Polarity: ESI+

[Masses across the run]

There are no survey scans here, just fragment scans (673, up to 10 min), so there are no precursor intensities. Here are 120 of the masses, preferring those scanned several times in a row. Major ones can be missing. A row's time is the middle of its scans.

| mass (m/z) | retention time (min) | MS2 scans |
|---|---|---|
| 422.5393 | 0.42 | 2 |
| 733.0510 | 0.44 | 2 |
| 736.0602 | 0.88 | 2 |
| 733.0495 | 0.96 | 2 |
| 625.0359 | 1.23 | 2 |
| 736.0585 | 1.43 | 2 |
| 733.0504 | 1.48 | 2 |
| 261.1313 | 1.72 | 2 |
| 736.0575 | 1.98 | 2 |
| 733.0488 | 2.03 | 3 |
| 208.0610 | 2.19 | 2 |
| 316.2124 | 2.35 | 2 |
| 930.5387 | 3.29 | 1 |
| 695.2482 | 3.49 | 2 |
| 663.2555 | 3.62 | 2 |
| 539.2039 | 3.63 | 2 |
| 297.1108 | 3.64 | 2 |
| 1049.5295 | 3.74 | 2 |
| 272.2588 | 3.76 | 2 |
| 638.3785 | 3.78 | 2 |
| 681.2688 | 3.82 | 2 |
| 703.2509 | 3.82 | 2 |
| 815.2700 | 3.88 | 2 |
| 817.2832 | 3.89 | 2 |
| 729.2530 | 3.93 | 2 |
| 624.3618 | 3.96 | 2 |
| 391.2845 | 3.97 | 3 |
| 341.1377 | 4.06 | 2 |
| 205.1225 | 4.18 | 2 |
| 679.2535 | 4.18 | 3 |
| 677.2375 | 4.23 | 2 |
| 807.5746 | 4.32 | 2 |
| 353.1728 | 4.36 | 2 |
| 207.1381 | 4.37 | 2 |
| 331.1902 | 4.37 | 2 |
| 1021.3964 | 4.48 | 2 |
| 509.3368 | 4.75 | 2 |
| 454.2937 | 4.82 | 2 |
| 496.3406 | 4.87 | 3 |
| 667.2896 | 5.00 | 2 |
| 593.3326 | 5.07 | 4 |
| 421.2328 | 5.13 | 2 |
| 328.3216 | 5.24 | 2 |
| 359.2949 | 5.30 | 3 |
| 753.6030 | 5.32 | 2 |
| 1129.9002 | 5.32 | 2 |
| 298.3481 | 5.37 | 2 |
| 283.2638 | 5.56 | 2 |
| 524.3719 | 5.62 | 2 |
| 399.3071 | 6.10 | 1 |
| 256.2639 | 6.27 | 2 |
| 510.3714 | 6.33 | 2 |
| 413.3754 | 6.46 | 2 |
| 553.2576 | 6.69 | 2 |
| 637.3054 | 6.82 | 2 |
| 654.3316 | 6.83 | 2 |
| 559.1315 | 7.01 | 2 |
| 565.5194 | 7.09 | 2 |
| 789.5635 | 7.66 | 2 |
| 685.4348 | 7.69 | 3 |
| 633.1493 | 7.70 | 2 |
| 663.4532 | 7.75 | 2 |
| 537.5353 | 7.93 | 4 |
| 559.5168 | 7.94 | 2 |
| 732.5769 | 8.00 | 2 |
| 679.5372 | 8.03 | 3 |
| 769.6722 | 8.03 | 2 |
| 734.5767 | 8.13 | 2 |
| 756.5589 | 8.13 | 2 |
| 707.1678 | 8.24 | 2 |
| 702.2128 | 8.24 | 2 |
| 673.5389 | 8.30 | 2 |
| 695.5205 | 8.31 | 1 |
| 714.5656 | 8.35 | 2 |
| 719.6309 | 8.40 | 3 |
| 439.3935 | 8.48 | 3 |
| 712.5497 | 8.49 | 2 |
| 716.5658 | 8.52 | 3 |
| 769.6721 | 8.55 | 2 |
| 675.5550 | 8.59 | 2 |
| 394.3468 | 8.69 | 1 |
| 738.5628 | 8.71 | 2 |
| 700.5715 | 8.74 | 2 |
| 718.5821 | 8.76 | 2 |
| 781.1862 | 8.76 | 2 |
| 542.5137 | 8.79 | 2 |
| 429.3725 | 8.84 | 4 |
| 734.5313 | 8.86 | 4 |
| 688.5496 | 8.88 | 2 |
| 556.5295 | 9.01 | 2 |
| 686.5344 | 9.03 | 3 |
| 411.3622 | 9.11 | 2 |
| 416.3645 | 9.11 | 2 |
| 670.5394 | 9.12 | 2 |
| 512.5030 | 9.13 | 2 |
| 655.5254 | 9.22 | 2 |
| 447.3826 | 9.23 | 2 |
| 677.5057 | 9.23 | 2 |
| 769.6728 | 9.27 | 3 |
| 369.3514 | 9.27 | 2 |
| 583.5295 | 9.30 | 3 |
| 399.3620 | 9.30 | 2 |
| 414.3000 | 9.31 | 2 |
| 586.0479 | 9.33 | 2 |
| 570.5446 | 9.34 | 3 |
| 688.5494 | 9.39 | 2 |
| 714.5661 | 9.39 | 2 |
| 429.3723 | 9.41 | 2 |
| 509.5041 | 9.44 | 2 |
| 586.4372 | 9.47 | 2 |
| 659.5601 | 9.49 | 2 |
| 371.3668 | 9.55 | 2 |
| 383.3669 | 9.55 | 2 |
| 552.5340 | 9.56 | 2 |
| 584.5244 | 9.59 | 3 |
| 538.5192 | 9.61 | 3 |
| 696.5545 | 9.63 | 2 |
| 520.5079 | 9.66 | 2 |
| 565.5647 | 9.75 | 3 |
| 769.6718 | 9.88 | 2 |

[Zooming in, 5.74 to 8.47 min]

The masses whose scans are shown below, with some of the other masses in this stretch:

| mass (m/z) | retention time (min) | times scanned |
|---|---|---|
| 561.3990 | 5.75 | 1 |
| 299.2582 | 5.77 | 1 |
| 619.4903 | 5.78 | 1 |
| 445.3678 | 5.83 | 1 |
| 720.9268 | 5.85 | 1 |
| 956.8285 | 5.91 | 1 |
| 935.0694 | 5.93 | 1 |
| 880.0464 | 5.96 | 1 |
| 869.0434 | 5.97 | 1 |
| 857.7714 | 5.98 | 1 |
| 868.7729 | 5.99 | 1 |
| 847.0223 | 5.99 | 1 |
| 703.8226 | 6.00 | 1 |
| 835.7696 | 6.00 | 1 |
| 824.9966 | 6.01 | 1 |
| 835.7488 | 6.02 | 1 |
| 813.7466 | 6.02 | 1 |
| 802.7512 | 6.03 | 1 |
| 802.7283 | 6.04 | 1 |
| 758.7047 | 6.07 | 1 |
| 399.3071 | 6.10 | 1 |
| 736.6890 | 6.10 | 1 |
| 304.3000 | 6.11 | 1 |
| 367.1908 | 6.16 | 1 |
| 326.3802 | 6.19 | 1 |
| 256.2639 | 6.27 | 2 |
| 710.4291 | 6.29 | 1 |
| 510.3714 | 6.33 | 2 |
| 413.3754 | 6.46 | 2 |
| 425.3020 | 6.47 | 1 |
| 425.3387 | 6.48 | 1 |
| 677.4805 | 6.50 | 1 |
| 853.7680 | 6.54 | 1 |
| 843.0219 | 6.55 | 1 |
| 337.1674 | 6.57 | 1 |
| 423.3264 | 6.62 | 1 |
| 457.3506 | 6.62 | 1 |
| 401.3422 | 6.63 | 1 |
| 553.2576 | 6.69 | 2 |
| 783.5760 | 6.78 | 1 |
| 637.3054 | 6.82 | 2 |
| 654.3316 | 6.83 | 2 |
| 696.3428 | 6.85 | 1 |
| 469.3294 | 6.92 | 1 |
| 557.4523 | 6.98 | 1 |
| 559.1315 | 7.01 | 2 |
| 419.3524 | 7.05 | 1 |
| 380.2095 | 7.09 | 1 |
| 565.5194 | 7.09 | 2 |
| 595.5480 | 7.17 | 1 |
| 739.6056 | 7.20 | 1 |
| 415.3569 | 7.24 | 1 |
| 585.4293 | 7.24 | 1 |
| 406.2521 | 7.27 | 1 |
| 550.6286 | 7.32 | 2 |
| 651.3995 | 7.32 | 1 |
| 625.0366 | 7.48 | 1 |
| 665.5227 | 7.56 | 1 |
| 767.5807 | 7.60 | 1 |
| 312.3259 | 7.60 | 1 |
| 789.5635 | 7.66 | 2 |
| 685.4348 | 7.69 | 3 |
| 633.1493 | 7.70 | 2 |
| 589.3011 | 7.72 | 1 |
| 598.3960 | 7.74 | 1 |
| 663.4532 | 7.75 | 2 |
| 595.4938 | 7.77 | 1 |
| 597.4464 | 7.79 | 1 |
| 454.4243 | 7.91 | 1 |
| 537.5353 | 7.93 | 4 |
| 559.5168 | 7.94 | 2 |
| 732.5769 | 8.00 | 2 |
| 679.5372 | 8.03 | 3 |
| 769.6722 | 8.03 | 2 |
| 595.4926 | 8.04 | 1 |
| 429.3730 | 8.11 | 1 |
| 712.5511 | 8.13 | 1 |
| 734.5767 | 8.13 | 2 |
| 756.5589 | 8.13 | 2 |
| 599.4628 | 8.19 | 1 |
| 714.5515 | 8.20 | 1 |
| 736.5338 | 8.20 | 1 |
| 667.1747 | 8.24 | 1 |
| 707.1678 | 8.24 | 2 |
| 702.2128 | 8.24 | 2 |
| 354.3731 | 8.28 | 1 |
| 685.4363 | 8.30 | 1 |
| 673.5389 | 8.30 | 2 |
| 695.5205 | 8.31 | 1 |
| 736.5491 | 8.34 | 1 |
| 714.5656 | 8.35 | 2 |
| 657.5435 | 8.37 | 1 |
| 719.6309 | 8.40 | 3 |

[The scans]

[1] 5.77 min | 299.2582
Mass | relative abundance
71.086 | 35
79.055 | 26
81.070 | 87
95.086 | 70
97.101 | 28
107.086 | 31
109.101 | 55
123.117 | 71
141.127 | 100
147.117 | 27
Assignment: The ion is C18H35O3+. Likely class: Fatty Acyls.
Assigned peaks: 147.117 C11H15+; 141.127 C9H17O+; 123.117 C9H15+; 109.101 C8H13+; 107.086 C8H11+; 97.101 C7H13+; 95.086 C7H11+; 81.070 C6H9+; 79.055 C6H7+; 71.086 C5H11+

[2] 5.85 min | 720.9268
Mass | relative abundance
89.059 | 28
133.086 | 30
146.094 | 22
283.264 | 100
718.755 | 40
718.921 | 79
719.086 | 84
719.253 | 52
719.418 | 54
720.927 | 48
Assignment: Small ions: 133.086 C6H13O3+, 89.059 C4H9O2+.

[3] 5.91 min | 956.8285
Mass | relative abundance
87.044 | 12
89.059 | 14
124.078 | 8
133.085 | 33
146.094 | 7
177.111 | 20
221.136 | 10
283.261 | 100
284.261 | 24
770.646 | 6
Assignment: Small ions: 89.059 C4H9O2+, 87.044 C4H7O2+.

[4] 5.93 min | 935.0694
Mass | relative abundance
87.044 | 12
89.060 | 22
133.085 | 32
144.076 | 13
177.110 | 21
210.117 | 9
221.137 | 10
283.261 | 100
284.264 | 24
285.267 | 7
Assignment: Small ions: 89.060 C4H9O2+, 87.044 C4H7O2+.

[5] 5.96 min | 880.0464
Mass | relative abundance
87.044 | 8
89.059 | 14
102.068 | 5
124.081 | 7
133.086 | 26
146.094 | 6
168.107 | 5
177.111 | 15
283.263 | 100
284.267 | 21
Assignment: Small ions: 89.059 C4H9O2+, 87.044 C4H7O2+.

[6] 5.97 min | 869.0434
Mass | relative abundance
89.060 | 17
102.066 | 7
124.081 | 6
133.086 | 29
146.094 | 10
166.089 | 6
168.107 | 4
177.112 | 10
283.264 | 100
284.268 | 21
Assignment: Small ions: 102.066 C3H8N3O+, 89.060 C4H9O2+.

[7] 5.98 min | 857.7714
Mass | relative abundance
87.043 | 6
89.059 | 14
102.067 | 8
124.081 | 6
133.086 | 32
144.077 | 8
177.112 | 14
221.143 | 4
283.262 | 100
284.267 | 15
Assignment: Small ions: 89.059 C4H9O2+, 87.043 C4H7O2+.

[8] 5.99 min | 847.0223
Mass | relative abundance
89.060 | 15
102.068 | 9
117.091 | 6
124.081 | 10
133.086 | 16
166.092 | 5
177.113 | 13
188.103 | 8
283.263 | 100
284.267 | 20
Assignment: Small ions: 133.086 C6H13O3+, 89.060 C4H9O2+.

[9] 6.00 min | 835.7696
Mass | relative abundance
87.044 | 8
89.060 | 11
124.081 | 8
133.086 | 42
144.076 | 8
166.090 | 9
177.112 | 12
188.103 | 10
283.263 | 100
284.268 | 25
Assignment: Small ions: 144.076 C5H10N3O2+, 133.086 C6H13O3+, 89.060 C4H9O2+, 87.044 C4H7O2+.

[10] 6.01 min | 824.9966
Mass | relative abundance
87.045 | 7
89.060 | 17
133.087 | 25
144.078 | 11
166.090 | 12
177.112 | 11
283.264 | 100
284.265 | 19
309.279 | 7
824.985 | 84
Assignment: Small ions: 133.087 C6H13O3+, 89.060 C4H9O2+, 87.045 C4H7O2+.

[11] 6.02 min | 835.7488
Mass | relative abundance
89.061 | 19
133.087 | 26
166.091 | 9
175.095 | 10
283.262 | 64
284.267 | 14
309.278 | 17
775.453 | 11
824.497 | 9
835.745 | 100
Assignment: Small ions: 133.087 C6H13O3+, 89.061 C4H9O2+.

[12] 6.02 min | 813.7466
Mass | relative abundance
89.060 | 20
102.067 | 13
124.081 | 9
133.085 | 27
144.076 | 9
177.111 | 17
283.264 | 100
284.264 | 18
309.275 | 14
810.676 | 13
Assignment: Small ions: 144.076 C5H10N3O2+, 89.060 C4H9O2+.

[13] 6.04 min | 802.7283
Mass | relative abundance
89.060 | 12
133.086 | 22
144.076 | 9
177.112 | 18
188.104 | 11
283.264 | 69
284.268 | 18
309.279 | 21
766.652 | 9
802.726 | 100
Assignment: Small ions: 144.076 C5H10N3O2+, 133.086 C6H13O3+, 89.060 C4H9O2+.

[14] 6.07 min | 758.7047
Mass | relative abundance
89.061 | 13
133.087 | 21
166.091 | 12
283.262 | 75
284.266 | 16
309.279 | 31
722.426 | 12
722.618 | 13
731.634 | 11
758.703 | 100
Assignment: Small ions: 133.087 C6H13O3+.

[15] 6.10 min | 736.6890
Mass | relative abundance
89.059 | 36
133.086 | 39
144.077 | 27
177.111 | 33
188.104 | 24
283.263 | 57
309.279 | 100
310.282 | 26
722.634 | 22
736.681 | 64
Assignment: Small ions: 133.086 C6H13O3+, 89.059 C4H9O2+.

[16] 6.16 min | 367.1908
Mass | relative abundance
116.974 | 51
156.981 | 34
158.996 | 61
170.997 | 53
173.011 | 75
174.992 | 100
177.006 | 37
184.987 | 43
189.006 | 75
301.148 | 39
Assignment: Likely metal adduct ion.

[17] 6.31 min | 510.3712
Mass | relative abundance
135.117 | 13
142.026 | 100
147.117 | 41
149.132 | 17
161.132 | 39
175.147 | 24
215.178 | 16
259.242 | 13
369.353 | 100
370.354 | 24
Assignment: [M+H]+ of C29H52NO4P; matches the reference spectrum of CC(C)CCCC(C)C1CCC2C3CC=C4CC(OP(=O)(O)OCCN)CCC4(C)C3CCC12C.
Assigned peaks: 369.353 C27H45+ (piece *C1CCC2(C)C(=CCC3C2CCC2(C)C(C(C)CCCC(C)C)CCC32)C1); 259.242 C19H31+; 175.147 C13H19+; 161.132 C12H17+; 149.132 C11H17+; 147.117 C11H15+; 142.026 C2H9NO4P+; 135.117 C10H15+

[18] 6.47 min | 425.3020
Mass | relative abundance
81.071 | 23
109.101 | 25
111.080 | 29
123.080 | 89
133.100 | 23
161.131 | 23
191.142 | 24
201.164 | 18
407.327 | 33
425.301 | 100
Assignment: Small ions: 109.101 C8H13+, 81.071 C6H9+.

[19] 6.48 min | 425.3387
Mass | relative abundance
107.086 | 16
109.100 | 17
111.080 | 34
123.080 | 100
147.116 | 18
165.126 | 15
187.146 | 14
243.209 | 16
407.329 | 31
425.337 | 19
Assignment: Precursor loses H2O to 407.329. Small ions: 107.086 C8H11+.

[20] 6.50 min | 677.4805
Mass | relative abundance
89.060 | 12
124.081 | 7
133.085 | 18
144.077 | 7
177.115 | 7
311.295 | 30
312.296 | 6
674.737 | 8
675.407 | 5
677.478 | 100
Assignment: Small ions: 89.060 C4H9O2+.

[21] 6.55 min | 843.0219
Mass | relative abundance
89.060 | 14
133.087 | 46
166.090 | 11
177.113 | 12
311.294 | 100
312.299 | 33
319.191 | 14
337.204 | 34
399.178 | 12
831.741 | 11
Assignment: Small ions: 133.087 C6H13O3+, 89.060 C4H9O2+.

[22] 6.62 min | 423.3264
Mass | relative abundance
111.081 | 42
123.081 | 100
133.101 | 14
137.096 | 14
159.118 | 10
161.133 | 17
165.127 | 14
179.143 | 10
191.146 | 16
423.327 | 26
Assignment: Ion C29H43O2+, likely [M+H]+ of C29H42O2; structure open.
Chance of each structure for C29H42O2 [M+H]+: C=C(C)C1CCC2(C=O)CCC3(C)C(CCC4C5(C)CCC(=O)C(C)=C5CCC43C)C12: 46%; something else: 54%
Assigned peaks: 423.327 C29H43O2+ (precursor); 179.143 C12H19O+; 165.127 C11H17O+; 161.133 C12H17+; 137.096 C9H13O+; 133.101 C10H13+; 123.081 C8H11O+; 111.081 C7H11O+

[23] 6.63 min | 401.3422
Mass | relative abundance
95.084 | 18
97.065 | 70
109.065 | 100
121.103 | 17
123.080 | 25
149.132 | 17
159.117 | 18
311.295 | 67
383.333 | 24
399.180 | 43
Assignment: The ion is C27H45O2+. Likely class: Steroids and steroid derivatives.
Assigned peaks: 383.333 C27H43O+; 311.295 C20H39O2+; 159.117 C12H15+; 149.132 C11H17+; 123.080 C8H11O+; 109.065 C7H9O+; 97.065 C6H9O+

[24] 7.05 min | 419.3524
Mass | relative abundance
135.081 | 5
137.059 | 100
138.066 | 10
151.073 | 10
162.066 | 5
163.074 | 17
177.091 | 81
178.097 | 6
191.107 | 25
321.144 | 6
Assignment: Ion C27H47O3+, likely [M+H]+ of C27H46O3; structure open. Likely class: Prenol lipids.
Chance of each structure for C27H46O3 [M+H]+: Cc1cc(O)cc2c1OC(C)(CCCC(C)CCCC(C)CCCC(C)CO)CC2: 49%; something else: 51%
Assigned peaks: 191.107 C12H15O2+; 177.091 C11H13O2+; 137.059 C8H9O2+; 135.081 C9H11O+

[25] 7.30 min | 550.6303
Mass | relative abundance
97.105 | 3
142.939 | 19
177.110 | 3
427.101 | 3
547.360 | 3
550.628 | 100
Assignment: Tentative composition C38H80N+.

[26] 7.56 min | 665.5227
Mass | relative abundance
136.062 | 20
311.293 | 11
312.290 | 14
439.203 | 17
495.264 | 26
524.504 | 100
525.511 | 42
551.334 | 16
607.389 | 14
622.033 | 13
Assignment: Ion C35H74N2O7P+, likely [M+H]+ of C35H73N2O7P; structure open. Likely class: Organic phosphoric acids and derivatives.
Assigned peaks: 524.504 C33H66NO3+; 312.290 C19H38NO2+

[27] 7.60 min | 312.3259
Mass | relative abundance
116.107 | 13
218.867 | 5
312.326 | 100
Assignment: Ion C20H42NO+, likely [M+H]+ of C20H41NO; structure open. A better scan would help confirm this.
Assigned peaks: 312.326 C20H42NO+ (precursor); 116.107 C6H14NO+

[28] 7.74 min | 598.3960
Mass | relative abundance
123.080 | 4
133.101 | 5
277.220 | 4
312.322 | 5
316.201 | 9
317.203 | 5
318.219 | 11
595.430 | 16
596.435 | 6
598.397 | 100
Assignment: Small ions: 133.101 C10H13+.

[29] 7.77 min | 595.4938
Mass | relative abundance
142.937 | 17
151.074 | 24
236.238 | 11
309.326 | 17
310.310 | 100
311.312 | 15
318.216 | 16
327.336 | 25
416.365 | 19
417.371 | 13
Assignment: Tentative composition C36H67O6+. A better scan would help confirm this. Much of the strong signal is not assigned to this ion.

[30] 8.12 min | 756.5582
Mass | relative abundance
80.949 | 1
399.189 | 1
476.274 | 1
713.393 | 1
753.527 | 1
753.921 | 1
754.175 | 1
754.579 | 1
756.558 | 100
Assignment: The ion is C40H79NNaO10+. This ion alone may not settle the call.

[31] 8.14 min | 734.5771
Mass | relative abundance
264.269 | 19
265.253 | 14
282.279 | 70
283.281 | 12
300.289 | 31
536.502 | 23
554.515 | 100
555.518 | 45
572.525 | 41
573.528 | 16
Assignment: Ion C40H80NO10+, likely [M+H]+ of C40H79NO10; structure open.
Assigned peaks: 572.525 C34H70NO5+; 554.515 C34H68NO4+; 536.502 C34H66NO3+; 300.289 C18H38NO2+; 282.279 C18H36NO+; 265.253 C18H33O+; 264.269 C18H34N+

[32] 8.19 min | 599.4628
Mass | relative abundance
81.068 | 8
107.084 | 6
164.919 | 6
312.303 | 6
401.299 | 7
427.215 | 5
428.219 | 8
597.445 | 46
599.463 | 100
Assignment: Tentative composition C36H64NaO5+. This ion alone may not settle the call.

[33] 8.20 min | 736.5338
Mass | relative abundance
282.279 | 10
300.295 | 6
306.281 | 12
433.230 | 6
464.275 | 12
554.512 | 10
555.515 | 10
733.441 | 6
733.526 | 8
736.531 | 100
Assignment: A weak lead: HexCer 34:2;O3, C40H75NO9, [M+Na]+. This ion alone may not settle the call.
Assigned peaks: 736.531 C40H75NNaO9+ (precursor); 555.515 C38H67O2+; 554.512 C34H68NO4+; 464.275 C24H41NaO7+•; 306.281 C20H36NO+; 282.279 C18H36NO+

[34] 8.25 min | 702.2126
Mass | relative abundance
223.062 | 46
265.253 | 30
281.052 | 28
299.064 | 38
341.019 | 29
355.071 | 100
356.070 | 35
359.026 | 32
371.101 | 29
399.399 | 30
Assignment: Unknown.

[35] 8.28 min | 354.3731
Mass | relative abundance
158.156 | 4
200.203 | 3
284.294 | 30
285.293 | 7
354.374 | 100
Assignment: Ion C23H48NO+, likely [M+H]+ of C23H47NO; structure open. Likely class: Fatty Acyls.
Chance of each structure for C23H47NO [M+H]+: amylamine-C18:0, CCCCCCCCCCCCCCCCCC(=O)NCCCCC: 20%; N-(3-methylbutyl)octadecanamide, CCCCCCCCCCCCCCCCCC(=O)NCCC(C)C: 8%; N-undecyldodecanamide, CCCCCCCCCCCNC(=O)CCCCCCCCCCC: 4%; something else: 68%
Assigned peaks: 354.374 C23H48NO+ (precursor); 284.294 C18H38NO+

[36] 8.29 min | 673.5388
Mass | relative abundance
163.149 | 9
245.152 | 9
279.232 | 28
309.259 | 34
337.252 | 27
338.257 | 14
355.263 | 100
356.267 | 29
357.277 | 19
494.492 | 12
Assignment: Ion C42H73O6+, likely [M+H]+ of C42H72O6; structure open.
Chance of each structure for C42H72O6 [M+H]+: CCCCCCC(O)CCCCCCCCCCC(=O)OC1CCC2(C)C(CCC3C2CC(=O)C2(C)C(C(C)CCC(=O)O)CCC32)C1 (in silico): 9%; CCCCCCCCC=CCCCCCCCC(=O)OC1CCC2(C)C(C1)CC(O)C1C2CC(O)C2(C)C(C(C)CCC(=O)O)CCC12: 7%; something else: 84%
Assigned peaks: 355.263 C24H35O2+; 337.252 C24H33O+; 309.259 C23H33+; 279.232 C18H31O2+; 245.152 C16H21O2+; 163.149 C12H19+

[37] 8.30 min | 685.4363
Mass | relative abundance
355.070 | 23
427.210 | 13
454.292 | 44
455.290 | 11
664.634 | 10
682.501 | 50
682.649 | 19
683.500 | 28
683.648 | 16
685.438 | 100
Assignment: No annotation.

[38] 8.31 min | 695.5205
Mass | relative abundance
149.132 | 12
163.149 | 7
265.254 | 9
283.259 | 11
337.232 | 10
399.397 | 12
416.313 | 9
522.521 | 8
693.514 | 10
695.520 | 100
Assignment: Elutes with scan 36, and the two masses fit one molecule, C42H72O6, as [M+H]+ there and [M+Na]+ here. That would make the ion C42H72NaO6+.
Assigned peaks: 695.520 C42H72NaO6+ (precursor); 265.254 C18H33O+; 163.149 C12H19+; 149.132 C11H17+

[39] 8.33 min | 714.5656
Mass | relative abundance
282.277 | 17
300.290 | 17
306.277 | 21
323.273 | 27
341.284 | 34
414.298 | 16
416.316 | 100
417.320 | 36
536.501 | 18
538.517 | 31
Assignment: Ion C44H76NO6+, likely [M+H]+ of C44H75NO6; structure open.
Chance of each structure for C44H75NO6 [M+H]+: CCCCCCC(O)CC=CCCCCCCCC(=O)OC1CCC2(C)C(CCC3C2CCC2(C)C(C(C)CCC(=O)NCC(=O)O)CCC32)C1 (in silico): 15%; CCCCCCC(O)CC=CCCCCCCCC(=O)OC1CC2C(CCC3CCCCC32C)C2CCC(C(C)CCC(=O)NCC(=O)O)C12C (in silico): 5%; something else: 80%
Assigned peaks: 538.517 C34H68NO3+; 416.316 C26H42NO3+; 341.284 C24H37O+; 323.273 C24H35+; 300.290 C18H38NO2+

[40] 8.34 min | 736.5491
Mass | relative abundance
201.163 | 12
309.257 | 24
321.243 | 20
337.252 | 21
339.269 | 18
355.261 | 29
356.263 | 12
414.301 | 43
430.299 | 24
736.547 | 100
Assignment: Comes out with scan 39, and the two masses fit one molecule, C44H75NO6, as [M+H]+ there and [M+Na]+ here. So this ion is probably C44H75NNaO6+.
Assigned peaks: 736.547 C44H75NNaO6+ (precursor); 355.261 C22H36NaO2+; 339.269 C24H35O+; 321.243 C20H33O3+

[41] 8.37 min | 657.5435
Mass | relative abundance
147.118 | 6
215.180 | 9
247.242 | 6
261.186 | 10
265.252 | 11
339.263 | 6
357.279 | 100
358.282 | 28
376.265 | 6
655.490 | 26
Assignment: Ion C42H73O5+, likely [M+H]+ of C42H72O5; structure open. A better scan would help confirm this.
Chance of each structure for C42H72O5 [M+H]+: CCCCCCCCC=CCCCCCCCC(=O)OC1CCC2(C)C(CCC3C2CC(O)C2(C)C(C(C)CCC(=O)O)CCC32)C1: 29%; CCCCCCCCC=CCCCCCCCC(=O)OC1CCC2(C)C(C1)CC(O)C1C2CCC2(C)C(C(C)CCC(=O)O)CCC12 (in silico): 7%; CCCCCCCCC=CCCCCCCCC(=O)OC1CC2CC(O)CCC2(C)C2CCC3(C)C(C(C)CCC(=O)O)CCC3C12: 5%; something else: 59%
Assigned peaks: 357.279 C24H37O2+; 265.252 C18H33O+; 261.186 C17H25O2+; 247.242 C18H31+; 215.180 C16H23+; 147.118 C11H15+

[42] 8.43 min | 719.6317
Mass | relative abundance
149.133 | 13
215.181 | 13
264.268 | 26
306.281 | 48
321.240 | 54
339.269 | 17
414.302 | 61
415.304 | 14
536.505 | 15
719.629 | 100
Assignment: Tentative composition C44H83N2O5+.

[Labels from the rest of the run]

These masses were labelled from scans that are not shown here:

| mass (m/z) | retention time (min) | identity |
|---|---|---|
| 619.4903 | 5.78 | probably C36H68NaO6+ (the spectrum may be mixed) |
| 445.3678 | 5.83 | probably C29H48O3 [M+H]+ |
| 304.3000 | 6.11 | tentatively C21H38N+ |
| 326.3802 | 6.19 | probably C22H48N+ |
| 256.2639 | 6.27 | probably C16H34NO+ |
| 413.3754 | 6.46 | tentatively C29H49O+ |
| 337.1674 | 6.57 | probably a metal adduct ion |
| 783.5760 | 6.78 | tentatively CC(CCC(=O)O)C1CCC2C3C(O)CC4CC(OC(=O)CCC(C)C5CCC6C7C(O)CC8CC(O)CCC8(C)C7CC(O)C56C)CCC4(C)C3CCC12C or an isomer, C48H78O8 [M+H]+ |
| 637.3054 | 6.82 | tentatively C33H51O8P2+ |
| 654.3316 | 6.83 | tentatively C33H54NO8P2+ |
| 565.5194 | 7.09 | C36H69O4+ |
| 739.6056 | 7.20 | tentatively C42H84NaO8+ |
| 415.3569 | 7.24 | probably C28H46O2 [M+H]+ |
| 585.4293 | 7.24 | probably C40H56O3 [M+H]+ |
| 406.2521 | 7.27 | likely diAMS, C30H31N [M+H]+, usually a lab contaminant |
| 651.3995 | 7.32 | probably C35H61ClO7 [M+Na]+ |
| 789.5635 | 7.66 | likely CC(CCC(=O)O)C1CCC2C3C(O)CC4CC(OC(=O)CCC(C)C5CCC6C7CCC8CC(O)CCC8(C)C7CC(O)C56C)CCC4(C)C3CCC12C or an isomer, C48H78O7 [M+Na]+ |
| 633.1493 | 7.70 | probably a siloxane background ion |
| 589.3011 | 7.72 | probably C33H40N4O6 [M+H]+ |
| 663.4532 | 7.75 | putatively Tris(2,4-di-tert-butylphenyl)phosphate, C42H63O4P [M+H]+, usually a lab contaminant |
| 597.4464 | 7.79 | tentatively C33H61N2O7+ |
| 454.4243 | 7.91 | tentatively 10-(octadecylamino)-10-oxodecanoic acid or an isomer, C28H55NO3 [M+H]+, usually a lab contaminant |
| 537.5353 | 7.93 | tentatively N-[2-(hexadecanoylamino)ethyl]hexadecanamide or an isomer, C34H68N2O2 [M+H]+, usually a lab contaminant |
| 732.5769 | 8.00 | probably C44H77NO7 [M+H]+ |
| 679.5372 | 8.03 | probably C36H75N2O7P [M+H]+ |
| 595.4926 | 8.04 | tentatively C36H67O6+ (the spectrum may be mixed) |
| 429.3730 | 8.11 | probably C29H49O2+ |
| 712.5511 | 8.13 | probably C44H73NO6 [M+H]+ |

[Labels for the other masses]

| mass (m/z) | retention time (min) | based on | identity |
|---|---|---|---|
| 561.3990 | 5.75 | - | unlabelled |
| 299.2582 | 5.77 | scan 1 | C18H35O3+ |
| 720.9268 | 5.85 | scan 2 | unlabelled |
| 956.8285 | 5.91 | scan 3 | unlabelled |
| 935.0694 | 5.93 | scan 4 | unlabelled |
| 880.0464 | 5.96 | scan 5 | unlabelled |
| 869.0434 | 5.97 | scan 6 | unlabelled |
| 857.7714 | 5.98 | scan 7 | unlabelled |
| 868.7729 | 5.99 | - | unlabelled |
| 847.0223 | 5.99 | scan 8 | unlabelled |
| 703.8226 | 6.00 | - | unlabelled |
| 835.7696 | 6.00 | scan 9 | unlabelled |
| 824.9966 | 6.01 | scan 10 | unlabelled |
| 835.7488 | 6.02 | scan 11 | unlabelled |
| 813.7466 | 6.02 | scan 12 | unlabelled |
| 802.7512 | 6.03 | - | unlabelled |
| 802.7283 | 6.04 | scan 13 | unlabelled |
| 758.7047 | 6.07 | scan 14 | unlabelled |
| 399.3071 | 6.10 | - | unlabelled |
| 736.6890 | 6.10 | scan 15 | unlabelled |
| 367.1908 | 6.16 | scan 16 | probably a metal adduct ion |
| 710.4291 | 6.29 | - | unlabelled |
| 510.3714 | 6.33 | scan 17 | putatively CC(C)CCCC(C)C1CCC2C3CC=C4CC(OP(=O)(O)OCCN)CCC4(C)C3CCC12C, C29H52NO4P [M+H]+ |
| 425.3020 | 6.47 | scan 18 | unlabelled |
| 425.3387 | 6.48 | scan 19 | unlabelled |
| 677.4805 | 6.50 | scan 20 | unlabelled |
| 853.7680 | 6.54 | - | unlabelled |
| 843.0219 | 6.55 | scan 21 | unlabelled |
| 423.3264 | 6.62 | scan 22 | probably C29H42O2 [M+H]+ |
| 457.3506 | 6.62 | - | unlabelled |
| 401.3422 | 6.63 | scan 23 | C27H45O2+ |
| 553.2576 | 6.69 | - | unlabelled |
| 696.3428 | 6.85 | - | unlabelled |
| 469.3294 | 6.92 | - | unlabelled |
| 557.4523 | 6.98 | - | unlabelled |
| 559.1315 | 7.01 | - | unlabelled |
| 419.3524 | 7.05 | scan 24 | probably C27H46O3 [M+H]+ |
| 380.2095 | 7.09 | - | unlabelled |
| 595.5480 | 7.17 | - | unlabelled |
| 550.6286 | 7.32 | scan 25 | tentatively C38H80N+ |
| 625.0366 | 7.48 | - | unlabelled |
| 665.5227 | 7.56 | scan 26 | probably C35H73N2O7P [M+H]+ |
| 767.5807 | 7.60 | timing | probably [M+H]+ of the molecule that gives 789.5635 (C48H78O7) |
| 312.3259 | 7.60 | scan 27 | probably C20H41NO [M+H]+ |
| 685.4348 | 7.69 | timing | probably [M+Na]+ of the molecule that gives 663.4532 (putatively Tris(2,4-di-tert-butylphenyl)phosphate), usually a lab contaminant |
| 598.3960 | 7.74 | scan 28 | unlabelled |
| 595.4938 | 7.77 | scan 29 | tentatively C36H67O6+ (the spectrum may be mixed) |
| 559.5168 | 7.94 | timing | probably [M+Na]+ of the molecule that gives 537.5353 (tentatively N-[2-(hexadecanoylamino)ethyl]hexadecanamide or an isomer), usually a lab contaminant |
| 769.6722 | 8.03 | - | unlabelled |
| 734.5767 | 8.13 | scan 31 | probably C40H79NO10 [M+H]+ |
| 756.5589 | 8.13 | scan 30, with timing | probably [M+Na]+ of the molecule that gives 734.5767 (C40H79NO10) |
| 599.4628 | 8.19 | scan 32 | tentatively C36H64NaO5+ |
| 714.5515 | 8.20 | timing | probably [M+H]+ of the molecule that gives 736.5338 (tentatively HexCer 34:2;O3) |
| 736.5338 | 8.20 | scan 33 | tentatively HexCer 34:2;O3, C40H75NO9 [M+Na]+ |
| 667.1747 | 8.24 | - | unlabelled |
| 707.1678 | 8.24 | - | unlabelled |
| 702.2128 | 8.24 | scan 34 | unlabelled |
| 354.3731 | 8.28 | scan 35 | probably C23H47NO [M+H]+ |
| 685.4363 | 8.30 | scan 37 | unlabelled |
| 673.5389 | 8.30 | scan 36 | probably C42H72O6 [M+H]+ |
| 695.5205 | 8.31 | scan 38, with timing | probably [M+Na]+ of the molecule that gives 673.5389 (C42H72O6) |
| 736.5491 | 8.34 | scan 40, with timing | probably [M+Na]+ of the molecule that gives 714.5656 (C44H75NO6) |
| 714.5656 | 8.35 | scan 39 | probably C44H75NO6 [M+H]+ |
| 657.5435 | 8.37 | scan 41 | probably C42H72O5 [M+H]+ |
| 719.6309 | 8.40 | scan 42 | tentatively C44H83N2O5+ |

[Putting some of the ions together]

- At 7.66 min, 2 masses probably come from one molecule, likely CC(CCC(=O)O)C1CCC2C3C(O)CC4CC(OC(=O)CCC(C)C5CCC6C7CCC8CC(O)CCC8(C)C7CC(O)C56C)CCC4(C)C3CCC12C or an isomer (C48H78O7): 789.5635 [M+Na]+ and 767.5807 [M+H]+.
- At 7.75 min, 2 masses probably come from one molecule, putatively Tris(2,4-di-tert-butylphenyl)phosphate (C42H63O4P), usually a lab contaminant: 663.4532 [M+H]+ and 685.4348 [M+Na]+.
- At 7.93 min, 2 masses probably come from one molecule, tentatively N-[2-(hexadecanoylamino)ethyl]hexadecanamide or an isomer (C34H68N2O2), usually a lab contaminant: 537.5353 [M+H]+ and 559.5168 [M+Na]+.
- At 8.13 min, 2 masses probably come from one molecule, C40H79NO10: 734.5767 [M+H]+ and 756.5589 [M+Na]+.
- At 8.20 min, 2 masses probably come from one molecule, tentatively HexCer 34:2;O3 (C40H75NO9): 736.5338 [M+Na]+ and 714.5515 [M+H]+.
- At 8.30 min, 2 masses probably come from one molecule, C42H72O6: 673.5389 [M+H]+ and 695.5205 [M+Na]+.
- At 8.35 min, 2 masses probably come from one molecule, C44H75NO6: 714.5656 [M+H]+ and 736.5491 [M+Na]+.